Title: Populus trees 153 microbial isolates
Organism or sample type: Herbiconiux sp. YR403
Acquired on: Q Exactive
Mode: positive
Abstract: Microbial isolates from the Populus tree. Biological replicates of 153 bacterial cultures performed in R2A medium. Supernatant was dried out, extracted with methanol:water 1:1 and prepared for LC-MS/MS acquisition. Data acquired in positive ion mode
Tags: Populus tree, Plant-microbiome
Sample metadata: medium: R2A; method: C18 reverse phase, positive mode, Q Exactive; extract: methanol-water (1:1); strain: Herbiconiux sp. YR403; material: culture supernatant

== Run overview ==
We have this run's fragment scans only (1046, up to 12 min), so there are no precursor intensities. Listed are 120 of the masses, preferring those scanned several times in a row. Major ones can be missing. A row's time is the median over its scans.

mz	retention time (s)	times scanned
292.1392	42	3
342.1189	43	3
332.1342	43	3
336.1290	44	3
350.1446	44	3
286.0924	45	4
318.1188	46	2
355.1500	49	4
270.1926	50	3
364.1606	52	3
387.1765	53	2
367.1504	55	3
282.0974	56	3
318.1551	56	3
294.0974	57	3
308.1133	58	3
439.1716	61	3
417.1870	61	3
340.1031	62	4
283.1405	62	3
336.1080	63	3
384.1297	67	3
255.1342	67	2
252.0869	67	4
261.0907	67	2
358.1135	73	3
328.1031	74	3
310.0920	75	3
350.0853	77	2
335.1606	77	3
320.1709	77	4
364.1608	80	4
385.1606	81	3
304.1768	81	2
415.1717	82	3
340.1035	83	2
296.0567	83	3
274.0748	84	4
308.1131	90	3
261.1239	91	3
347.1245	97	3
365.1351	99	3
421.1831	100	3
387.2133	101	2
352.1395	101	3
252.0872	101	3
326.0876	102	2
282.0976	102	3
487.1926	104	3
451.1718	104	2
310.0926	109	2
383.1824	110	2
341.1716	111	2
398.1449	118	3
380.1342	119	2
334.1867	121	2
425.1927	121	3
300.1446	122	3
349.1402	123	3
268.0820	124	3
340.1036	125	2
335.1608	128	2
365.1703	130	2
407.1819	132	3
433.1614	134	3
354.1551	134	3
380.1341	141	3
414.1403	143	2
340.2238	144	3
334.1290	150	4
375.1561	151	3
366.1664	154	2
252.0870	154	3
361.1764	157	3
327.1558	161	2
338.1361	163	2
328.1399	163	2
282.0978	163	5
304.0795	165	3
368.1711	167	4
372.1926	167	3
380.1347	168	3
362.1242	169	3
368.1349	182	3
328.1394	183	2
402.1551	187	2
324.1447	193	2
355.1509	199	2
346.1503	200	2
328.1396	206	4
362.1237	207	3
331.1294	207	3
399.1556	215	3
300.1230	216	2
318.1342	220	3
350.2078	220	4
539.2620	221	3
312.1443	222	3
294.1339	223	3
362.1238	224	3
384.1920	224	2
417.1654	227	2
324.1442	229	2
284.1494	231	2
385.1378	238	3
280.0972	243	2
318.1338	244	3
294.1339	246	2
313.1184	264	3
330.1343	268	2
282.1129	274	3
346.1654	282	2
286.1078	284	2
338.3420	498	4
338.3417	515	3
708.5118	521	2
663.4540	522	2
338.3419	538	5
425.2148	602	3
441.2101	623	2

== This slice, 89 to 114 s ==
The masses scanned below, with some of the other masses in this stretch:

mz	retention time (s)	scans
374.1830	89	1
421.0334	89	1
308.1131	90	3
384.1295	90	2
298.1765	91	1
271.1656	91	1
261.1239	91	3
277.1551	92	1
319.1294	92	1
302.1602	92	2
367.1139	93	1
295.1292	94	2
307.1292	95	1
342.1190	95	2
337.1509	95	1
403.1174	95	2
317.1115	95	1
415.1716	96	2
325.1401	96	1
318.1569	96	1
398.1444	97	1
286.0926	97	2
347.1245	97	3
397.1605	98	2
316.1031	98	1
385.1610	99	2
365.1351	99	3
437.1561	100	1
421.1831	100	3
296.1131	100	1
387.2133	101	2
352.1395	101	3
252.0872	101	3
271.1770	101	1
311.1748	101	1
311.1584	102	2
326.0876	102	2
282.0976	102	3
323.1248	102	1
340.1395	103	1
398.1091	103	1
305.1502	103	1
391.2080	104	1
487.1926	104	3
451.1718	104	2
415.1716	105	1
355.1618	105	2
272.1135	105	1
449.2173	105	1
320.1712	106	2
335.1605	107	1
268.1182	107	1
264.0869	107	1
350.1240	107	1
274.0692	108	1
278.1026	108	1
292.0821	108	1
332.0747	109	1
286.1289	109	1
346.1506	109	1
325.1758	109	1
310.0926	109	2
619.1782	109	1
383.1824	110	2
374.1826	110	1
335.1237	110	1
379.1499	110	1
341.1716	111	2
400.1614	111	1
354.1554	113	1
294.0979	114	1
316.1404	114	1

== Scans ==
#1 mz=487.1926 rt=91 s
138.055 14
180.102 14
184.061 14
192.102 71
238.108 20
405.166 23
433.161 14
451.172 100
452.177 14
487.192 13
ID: The ion is best explained as C21H31N2O11+.
Peaks: 138.055 C7H8NO2+; 180.102 C10H14NO2+; 184.061 C8H10NO4+; 192.102 C11H14NO2+; 238.108 C12H16NO4+; 405.166 C20H25N2O7+; 433.161 C21H25N2O8+; 451.172 C21H27N2O9+; 487.192 precursor

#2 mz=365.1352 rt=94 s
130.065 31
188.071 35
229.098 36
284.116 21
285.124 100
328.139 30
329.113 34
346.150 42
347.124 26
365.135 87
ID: Ion C17H21N2O7+, likely [M+H]+ of C17H20N2O7; structure open. (p = 0.96). Likely class: Carboxylic acids and derivatives.
Peaks: 130.065 C9H8N+; 188.071 C11H10NO2+; 229.098 C13H13N2O2+; 284.116 C16H16N2O3+•; 285.124 C16H17N2O3+; 329.113 C17H17N2O5+; 347.124 C17H19N2O6+; 365.135 precursor

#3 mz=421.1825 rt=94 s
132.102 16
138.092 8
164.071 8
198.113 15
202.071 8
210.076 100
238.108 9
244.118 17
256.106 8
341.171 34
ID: Low-mass fragments fit 138.092 C8H12NO+, 132.102 C6H14NO2+. Formula candidates: C18H33N2O5S2+ 0.28. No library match.

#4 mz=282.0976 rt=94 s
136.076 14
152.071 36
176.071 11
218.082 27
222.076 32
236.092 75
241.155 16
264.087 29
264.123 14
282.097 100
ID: The ion is C13H16NO6+. (p = 1.00).
Peaks: 136.076 C8H10NO+; 152.071 C8H10NO2+; 176.071 C10H10NO2+; 218.082 C12H12NO3+; 222.076 C11H12NO4+; 236.092 C12H14NO4+; 264.087 C13H14NO5+; 282.097 precursor

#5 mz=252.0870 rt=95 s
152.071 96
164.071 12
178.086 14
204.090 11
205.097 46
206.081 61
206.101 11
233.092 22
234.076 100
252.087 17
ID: The ion is C12H14NO5+. (p = 0.99).
Peaks: 152.071 C8H10NO2+; 164.071 C9H10NO2+; 178.086 C10H12NO2+; 206.081 C11H12NO3+; 234.076 C12H12NO4+; 252.087 precursor

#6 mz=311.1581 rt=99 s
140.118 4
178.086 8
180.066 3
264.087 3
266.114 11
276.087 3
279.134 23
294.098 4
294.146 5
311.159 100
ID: Low-mass fragments fit 140.118 C7H14N3+. Formula: undetermined. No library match.

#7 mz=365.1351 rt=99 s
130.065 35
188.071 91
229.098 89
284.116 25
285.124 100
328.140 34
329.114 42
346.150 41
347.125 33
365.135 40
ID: Ion C17H21N2O7+, likely [M+H]+ of C17H20N2O7; structure open. (p = 0.97). Likely class: Carboxylic acids and derivatives.
Peaks: 130.065 C9H8N+; 188.071 C11H10NO2+; 229.098 C13H13N2O2+; 284.116 C16H16N2O3+•; 285.124 C16H17N2O3+; 329.114 C17H17N2O5+; 347.125 C17H19N2O6+; 365.135 precursor

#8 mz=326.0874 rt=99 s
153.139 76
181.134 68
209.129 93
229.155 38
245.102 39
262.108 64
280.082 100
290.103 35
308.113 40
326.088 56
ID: The ion is C14H16NO8+. This scan alone may not settle the call.

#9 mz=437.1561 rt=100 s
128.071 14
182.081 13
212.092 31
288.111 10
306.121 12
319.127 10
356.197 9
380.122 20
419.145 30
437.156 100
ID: Tentative composition C20H25N2O9+. (p = 0.81).
Peaks: 128.071 C6H10NO2+; 182.081 C9H12NO3+; 212.092 C10H14NO4+; 288.111 C15H16N2O4+•; 306.121 C15H18N2O5+•; 319.127 C13H21NO8+•; 380.122 C17H20N2O8+•; 419.145 C20H23N2O8+; 437.156 precursor

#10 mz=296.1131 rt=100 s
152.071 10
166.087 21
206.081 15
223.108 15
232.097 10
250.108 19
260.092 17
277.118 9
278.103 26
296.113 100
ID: The ion is C14H18NO6+. (p = 0.99).
Peaks: 152.071 C8H10NO2+; 166.087 C9H12NO2+; 206.081 C11H12NO3+; 232.097 C13H14NO3+; 250.108 C13H16NO4+; 260.092 C14H14NO4+; 278.103 C14H16NO5+; 296.113 precursor

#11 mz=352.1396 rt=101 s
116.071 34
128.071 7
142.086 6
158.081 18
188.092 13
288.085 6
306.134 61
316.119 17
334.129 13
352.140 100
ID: Ion C17H22NO7+, likely [M+H]+ of C17H21NO7; structure open. (p = 0.86).
Peaks: 116.071 C5H10NO2+; 128.071 C6H10NO2+; 142.086 C7H12NO2+; 158.081 C7H12NO3+; 188.092 C8H14NO4+; 306.134 C16H20NO5+; 316.119 C17H18NO5+; 334.129 C17H20NO6+; 352.140 precursor

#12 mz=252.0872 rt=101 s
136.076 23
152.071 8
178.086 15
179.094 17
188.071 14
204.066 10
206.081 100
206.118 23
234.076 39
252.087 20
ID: The ion is C12H14NO5+. (p = 1.00).
Peaks: 136.076 C8H10NO+; 152.071 C8H10NO2+; 178.086 C10H12NO2+; 179.094 C10H13NO2+•; 188.071 C11H10NO2+; 204.066 C11H10NO3+; 206.081 C11H12NO3+; 234.076 C12H12NO4+; 252.087 precursor

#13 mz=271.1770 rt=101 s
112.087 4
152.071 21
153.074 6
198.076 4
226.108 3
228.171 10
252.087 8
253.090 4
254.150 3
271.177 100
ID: Neutral losses: NH3 to 254.150, HNCO to 228.171. Low-mass fragments fit 152.071 C8H10NO2+, 112.087 C5H10N3+. Formula: undetermined. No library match.

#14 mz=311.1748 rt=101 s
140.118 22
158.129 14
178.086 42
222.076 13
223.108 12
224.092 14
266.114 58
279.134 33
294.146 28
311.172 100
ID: Low-mass fragments fit 158.129 C7H16N3O+, 140.118 C7H14N3+. Formula: undetermined. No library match.

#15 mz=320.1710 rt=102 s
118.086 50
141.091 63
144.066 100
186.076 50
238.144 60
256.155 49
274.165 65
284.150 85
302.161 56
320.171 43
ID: Ion C14H26NO7+, likely [M+H]+ of C14H25NO7; structure open. (p = 0.95).
Structure candidates for C14H25NO7 [M+H]+, most likely first: O=C(O)CCCC(NC(=O)CC(O)CCCCCO)C(=O)O (in silico) 0.12; CCCC(=O)N(C(=O)CCC)C1C(O)OC(CO)C(O)C1O 0.04; other 0.84
Peaks: 118.086 C5H12NO2+; 141.091 C8H13O2+; 144.066 C6H10NO3+; 186.076 C8H12NO4+; 238.144 C13H20NO3+; 256.155 C13H22NO4+; 274.165 C13H24NO5+; 284.150 C14H22NO5+; 302.161 C14H24NO6+; 320.171 precursor

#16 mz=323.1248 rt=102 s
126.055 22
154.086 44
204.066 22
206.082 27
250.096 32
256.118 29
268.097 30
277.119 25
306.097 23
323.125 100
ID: Neutral losses: NH3 to 306.097, CH2O2 to 277.119. Low-mass fragments fit 154.086 C8H12NO2+. Formula: undetermined. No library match.

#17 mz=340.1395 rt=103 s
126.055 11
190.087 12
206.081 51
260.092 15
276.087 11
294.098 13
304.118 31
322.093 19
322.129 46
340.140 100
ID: Ion C16H22NO7+, likely [M+H]+ of C16H21NO7; structure open. (p = 0.83).
Peaks: 190.087 C11H12NO2+; 206.081 C11H12NO3+; 260.092 C14H14NO4+; 276.087 C14H14NO5+; 294.098 C14H16NO6+; 304.118 C16H18NO5+; 322.129 C16H20NO6+; 340.140 precursor

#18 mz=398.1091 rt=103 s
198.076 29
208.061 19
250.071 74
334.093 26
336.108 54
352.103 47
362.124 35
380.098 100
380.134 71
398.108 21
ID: Neutral losses: H2O to 380.098, CH2O2 to 352.103, CH2O2 + H2O to 334.093. Formula: undetermined. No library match.

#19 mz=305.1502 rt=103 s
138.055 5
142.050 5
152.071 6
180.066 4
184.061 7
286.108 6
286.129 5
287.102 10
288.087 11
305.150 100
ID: Tentative composition C16H21N2O4+. This scan alone may not settle the call. (p = 0.76).
Peaks: 138.055 C7H8NO2+; 142.050 C6H8NO3+; 152.071 C8H10NO2+; 180.066 C9H10NO3+; 184.061 C8H10NO4+; 305.150 precursor

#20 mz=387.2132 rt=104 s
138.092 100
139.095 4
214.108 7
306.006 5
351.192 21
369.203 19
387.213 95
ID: Formula only (level 4): C18H30N2O7, [M+H]+.
Peaks: 138.092 C8H12NO+; 214.108 C10H16NO4+; 351.192 C18H27N2O5+; 369.203 C18H29N2O6+; 387.213 precursor

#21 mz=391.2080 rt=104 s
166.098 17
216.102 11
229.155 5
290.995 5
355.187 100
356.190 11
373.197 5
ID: Ion C17H31N2O8+, likely [M+H]+ of C17H30N2O8; structure open. (p = 0.94). Likely class: Carboxylic acids and derivatives.
Structure candidates for C17H30N2O8 [M+H]+, most likely first: CC(C)CC(NC(=O)C1CCCN1CC(=O)C(O)C(O)C(O)CO)C(=O)O (in silico) 0.11; CCC(C)C(NC(=O)C1CCCN1CC(=O)C(O)C(O)C(O)CO)C(=O)O (in silico) 0.03; other 0.86
Peaks: 229.155 C11H21N2O3+; 355.187 C17H27N2O6+; 373.197 C17H29N2O7+

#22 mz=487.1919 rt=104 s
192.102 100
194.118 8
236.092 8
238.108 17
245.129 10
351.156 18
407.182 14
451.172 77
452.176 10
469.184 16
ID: Precursor ion composition C21H31N2O11+; no structure assigned.
Peaks: 192.102 C11H14NO2+; 194.118 C11H16NO2+; 236.092 C12H14NO4+; 238.108 C12H16NO4+; 245.129 C14H17N2O2+; 351.156 C17H23N2O6+; 407.182 C20H27N2O7+; 451.172 C21H27N2O9+; 469.184 C21H29N2O10+

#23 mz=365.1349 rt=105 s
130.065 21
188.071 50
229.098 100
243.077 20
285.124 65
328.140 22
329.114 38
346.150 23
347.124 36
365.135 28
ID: The ion is C17H21N2O7+. (p = 0.98). Likely class: Carboxylic acids and derivatives.
Peaks: 130.065 C9H8N+; 188.071 C11H10NO2+; 229.098 C13H13N2O2+; 243.077 C13H11N2O3+; 285.124 C16H17N2O3+; 329.114 C17H17N2O5+; 347.124 C17H19N2O6+; 365.135 precursor

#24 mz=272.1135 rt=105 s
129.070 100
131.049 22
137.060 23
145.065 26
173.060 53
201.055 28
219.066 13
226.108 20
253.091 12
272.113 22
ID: The ion is C12H18NO6+. (p = 0.94).
Peaks: 129.070 C10H9+; 131.049 C9H7O+; 137.060 C8H9O2+; 145.065 C10H9O+; 173.060 C11H9O2+; 201.055 C12H9O3+; 219.066 C12H11O4+; 226.108 C11H16NO4+; 272.113 precursor

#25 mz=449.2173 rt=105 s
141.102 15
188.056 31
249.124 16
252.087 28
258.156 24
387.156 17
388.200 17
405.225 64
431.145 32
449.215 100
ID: Low-mass fragments fit 141.102 C7H13N2O+. Formula: undetermined. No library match.

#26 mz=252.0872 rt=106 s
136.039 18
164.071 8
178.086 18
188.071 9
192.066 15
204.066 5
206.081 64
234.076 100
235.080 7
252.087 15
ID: The ion is C12H14NO5+. (p = 1.00).
Peaks: 136.039 C7H6NO2+; 164.071 C9H10NO2+; 178.086 C10H12NO2+; 188.071 C11H10NO2+; 192.066 C10H10NO3+; 204.066 C11H10NO3+; 206.081 C11H12NO3+; 234.076 C12H12NO4+; 252.087 precursor

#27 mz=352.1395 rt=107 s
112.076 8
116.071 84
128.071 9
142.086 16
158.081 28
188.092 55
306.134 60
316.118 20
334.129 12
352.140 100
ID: Ion C17H22NO7+, likely [M+H]+ of C17H21NO7; structure open. (p = 0.85).
Peaks: 112.076 C6H10NO+; 116.071 C5H10NO2+; 128.071 C6H10NO2+; 142.086 C7H12NO2+; 158.081 C7H12NO3+; 188.092 C8H14NO4+; 306.134 C16H20NO5+; 316.118 C17H18NO5+; 334.129 C17H20NO6+; 352.140 precursor

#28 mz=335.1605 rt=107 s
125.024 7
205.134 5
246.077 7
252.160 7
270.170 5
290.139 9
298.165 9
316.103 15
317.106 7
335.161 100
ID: Neutral losses: CH3NO to 290.139. Low-mass fragments fit 125.024 C6H5O3+. Formula: undetermined. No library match.

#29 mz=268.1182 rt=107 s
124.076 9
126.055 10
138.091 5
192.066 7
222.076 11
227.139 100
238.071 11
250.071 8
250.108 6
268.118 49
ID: Tentative composition C13H18NO5+.

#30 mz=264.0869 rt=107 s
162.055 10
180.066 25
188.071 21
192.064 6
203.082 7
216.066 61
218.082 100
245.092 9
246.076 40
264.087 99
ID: The ion is C13H14NO5+. (p = 0.99).
Peaks: 162.055 C9H8NO2+; 180.066 C9H10NO3+; 188.071 C11H10NO2+; 216.066 C12H10NO3+; 218.082 C12H12NO3+; 246.076 C13H12NO4+; 264.087 precursor

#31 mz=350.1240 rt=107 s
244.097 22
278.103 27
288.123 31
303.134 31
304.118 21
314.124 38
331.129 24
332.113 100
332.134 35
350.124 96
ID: Ion C17H20NO7+, likely [M+H]+ of C17H19NO7; structure open. (p = 0.83).
Peaks: 244.097 C14H14NO3+; 278.103 C14H16NO5+; 288.123 C16H18NO4+; 304.118 C16H18NO5+; 332.113 C17H18NO6+; 350.124 precursor

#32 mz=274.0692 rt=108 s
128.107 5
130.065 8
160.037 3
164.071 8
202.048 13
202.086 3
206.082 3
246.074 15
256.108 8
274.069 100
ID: Tentative composition C12H13NNaO5+. (p = 0.54).
Peaks: 130.065 C9H8N+; 160.037 C7H7NNaO2+; 164.071 C9H10NO2+; 202.048 C9H9NNaO3+; 206.082 C11H12NO3+; 246.074 C11H13NNaO4+; 274.069 precursor

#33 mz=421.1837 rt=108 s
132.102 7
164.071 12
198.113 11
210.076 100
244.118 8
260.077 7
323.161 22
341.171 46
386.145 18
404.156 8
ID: Low-mass fragments fit 132.102 C6H14NO2+. Formula: undetermined. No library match.

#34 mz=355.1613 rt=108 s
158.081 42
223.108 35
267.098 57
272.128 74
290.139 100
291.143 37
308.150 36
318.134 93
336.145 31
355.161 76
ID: Low-mass fragments fit 158.081 C7H12NO3+. Formula: undetermined. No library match.

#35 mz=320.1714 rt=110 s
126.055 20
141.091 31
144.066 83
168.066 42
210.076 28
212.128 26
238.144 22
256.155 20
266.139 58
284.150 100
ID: Tentative composition C14H26NO7+. (p = 0.58).
Peaks: 141.091 C8H13O2+; 144.066 C6H10NO3+; 168.066 C8H10NO3+; 212.128 C11H18NO3+; 238.144 C13H20NO3+; 256.155 C13H22NO4+; 266.139 C14H20NO4+; 284.150 C14H22NO5+

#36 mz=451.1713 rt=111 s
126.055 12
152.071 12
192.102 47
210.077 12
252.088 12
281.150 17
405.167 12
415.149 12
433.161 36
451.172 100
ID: Tentative composition C21H27N2O9+. (p = 0.84).
Peaks: 152.071 C8H10NO2+; 192.102 C11H14NO2+; 210.077 C10H12NO4+; 252.088 C12H14NO5+; 281.150 C14H21N2O4+; 405.167 C20H25N2O7+; 415.149 C21H23N2O7+; 433.161 C21H25N2O8+; 451.172 precursor

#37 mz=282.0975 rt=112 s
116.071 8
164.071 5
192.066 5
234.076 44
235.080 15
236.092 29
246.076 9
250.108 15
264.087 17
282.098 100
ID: The ion is C13H16NO6+. (p = 1.00).
Peaks: 116.071 C5H10NO2+; 164.071 C9H10NO2+; 192.066 C10H10NO3+; 234.076 C12H12NO4+; 236.092 C12H14NO4+; 246.076 C13H12NO4+; 264.087 C13H14NO5+; 282.098 precursor

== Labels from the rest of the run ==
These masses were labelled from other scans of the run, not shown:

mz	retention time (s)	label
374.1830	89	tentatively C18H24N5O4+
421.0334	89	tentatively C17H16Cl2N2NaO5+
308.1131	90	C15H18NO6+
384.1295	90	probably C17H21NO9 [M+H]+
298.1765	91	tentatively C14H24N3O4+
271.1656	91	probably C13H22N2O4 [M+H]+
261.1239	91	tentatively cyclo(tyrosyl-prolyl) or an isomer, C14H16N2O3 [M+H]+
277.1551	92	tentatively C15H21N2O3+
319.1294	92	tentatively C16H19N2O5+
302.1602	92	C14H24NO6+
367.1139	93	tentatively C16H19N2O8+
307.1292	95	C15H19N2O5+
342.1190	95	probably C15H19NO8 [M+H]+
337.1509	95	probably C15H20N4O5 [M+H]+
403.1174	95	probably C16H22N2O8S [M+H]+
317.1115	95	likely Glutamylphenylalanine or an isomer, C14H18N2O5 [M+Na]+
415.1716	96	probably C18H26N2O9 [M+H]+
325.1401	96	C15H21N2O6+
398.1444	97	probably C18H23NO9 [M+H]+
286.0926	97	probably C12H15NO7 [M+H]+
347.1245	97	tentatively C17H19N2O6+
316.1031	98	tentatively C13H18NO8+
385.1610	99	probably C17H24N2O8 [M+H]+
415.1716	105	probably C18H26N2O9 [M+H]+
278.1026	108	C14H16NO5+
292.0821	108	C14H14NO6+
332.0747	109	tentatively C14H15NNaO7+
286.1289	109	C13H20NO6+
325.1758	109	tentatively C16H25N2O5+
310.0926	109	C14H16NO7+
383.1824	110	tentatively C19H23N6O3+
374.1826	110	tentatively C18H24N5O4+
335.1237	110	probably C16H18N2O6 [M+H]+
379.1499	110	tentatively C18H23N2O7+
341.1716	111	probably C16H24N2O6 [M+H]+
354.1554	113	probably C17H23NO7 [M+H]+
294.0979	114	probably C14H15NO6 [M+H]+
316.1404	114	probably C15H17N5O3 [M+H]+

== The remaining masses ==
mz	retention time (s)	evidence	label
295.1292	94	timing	probably [M+H]+ of the molecule that gives 317.1115 (likely Glutamylphenylalanine or an isomer)
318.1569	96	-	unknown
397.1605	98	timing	probably [M+H-H2O]+ of the molecule that gives 415.1716 (C18H26N2O9)
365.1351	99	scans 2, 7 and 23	probably C17H20N2O7 [M+H]+
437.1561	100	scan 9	tentatively C20H25N2O9+
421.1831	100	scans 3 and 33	unknown
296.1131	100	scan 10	C14H18NO6+
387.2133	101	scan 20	probably C18H30N2O7 [M+H]+
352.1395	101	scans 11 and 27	probably C17H21NO7 [M+H]+
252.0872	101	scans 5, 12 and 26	C12H14NO5+
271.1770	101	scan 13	unknown
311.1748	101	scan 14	unknown
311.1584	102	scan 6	unknown
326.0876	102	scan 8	probably C14H16NO8+
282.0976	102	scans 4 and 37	C13H16NO6+
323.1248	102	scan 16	unknown
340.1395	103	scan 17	probably C16H21NO7 [M+H]+
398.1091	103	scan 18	unknown
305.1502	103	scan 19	tentatively C16H21N2O4+
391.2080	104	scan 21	probably C17H30N2O8 [M+H]+
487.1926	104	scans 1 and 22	C21H31N2O11+
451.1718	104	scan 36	tentatively C21H27N2O9+
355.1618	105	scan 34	unknown
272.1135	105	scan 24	C12H18NO6+
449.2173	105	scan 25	unknown
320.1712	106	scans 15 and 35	probably C14H25NO7 [M+H]+
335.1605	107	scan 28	unknown
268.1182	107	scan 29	tentatively C13H18NO5+
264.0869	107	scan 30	C13H14NO5+
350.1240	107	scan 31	probably C17H19NO7 [M+H]+
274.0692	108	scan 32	tentatively C12H13NNaO5+
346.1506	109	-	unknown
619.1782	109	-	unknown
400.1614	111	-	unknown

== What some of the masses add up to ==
- At 95 s, 2 masses probably come from one molecule, likely Glutamylphenylalanine or an isomer (C14H18N2O5): 317.1115 [M+Na]+ and 295.1292 [M+H]+.
- At 96 s, 2 masses probably come from one molecule, C18H26N2O9: 415.1716 [M+H]+ and 397.1605 [M+H-H2O]+.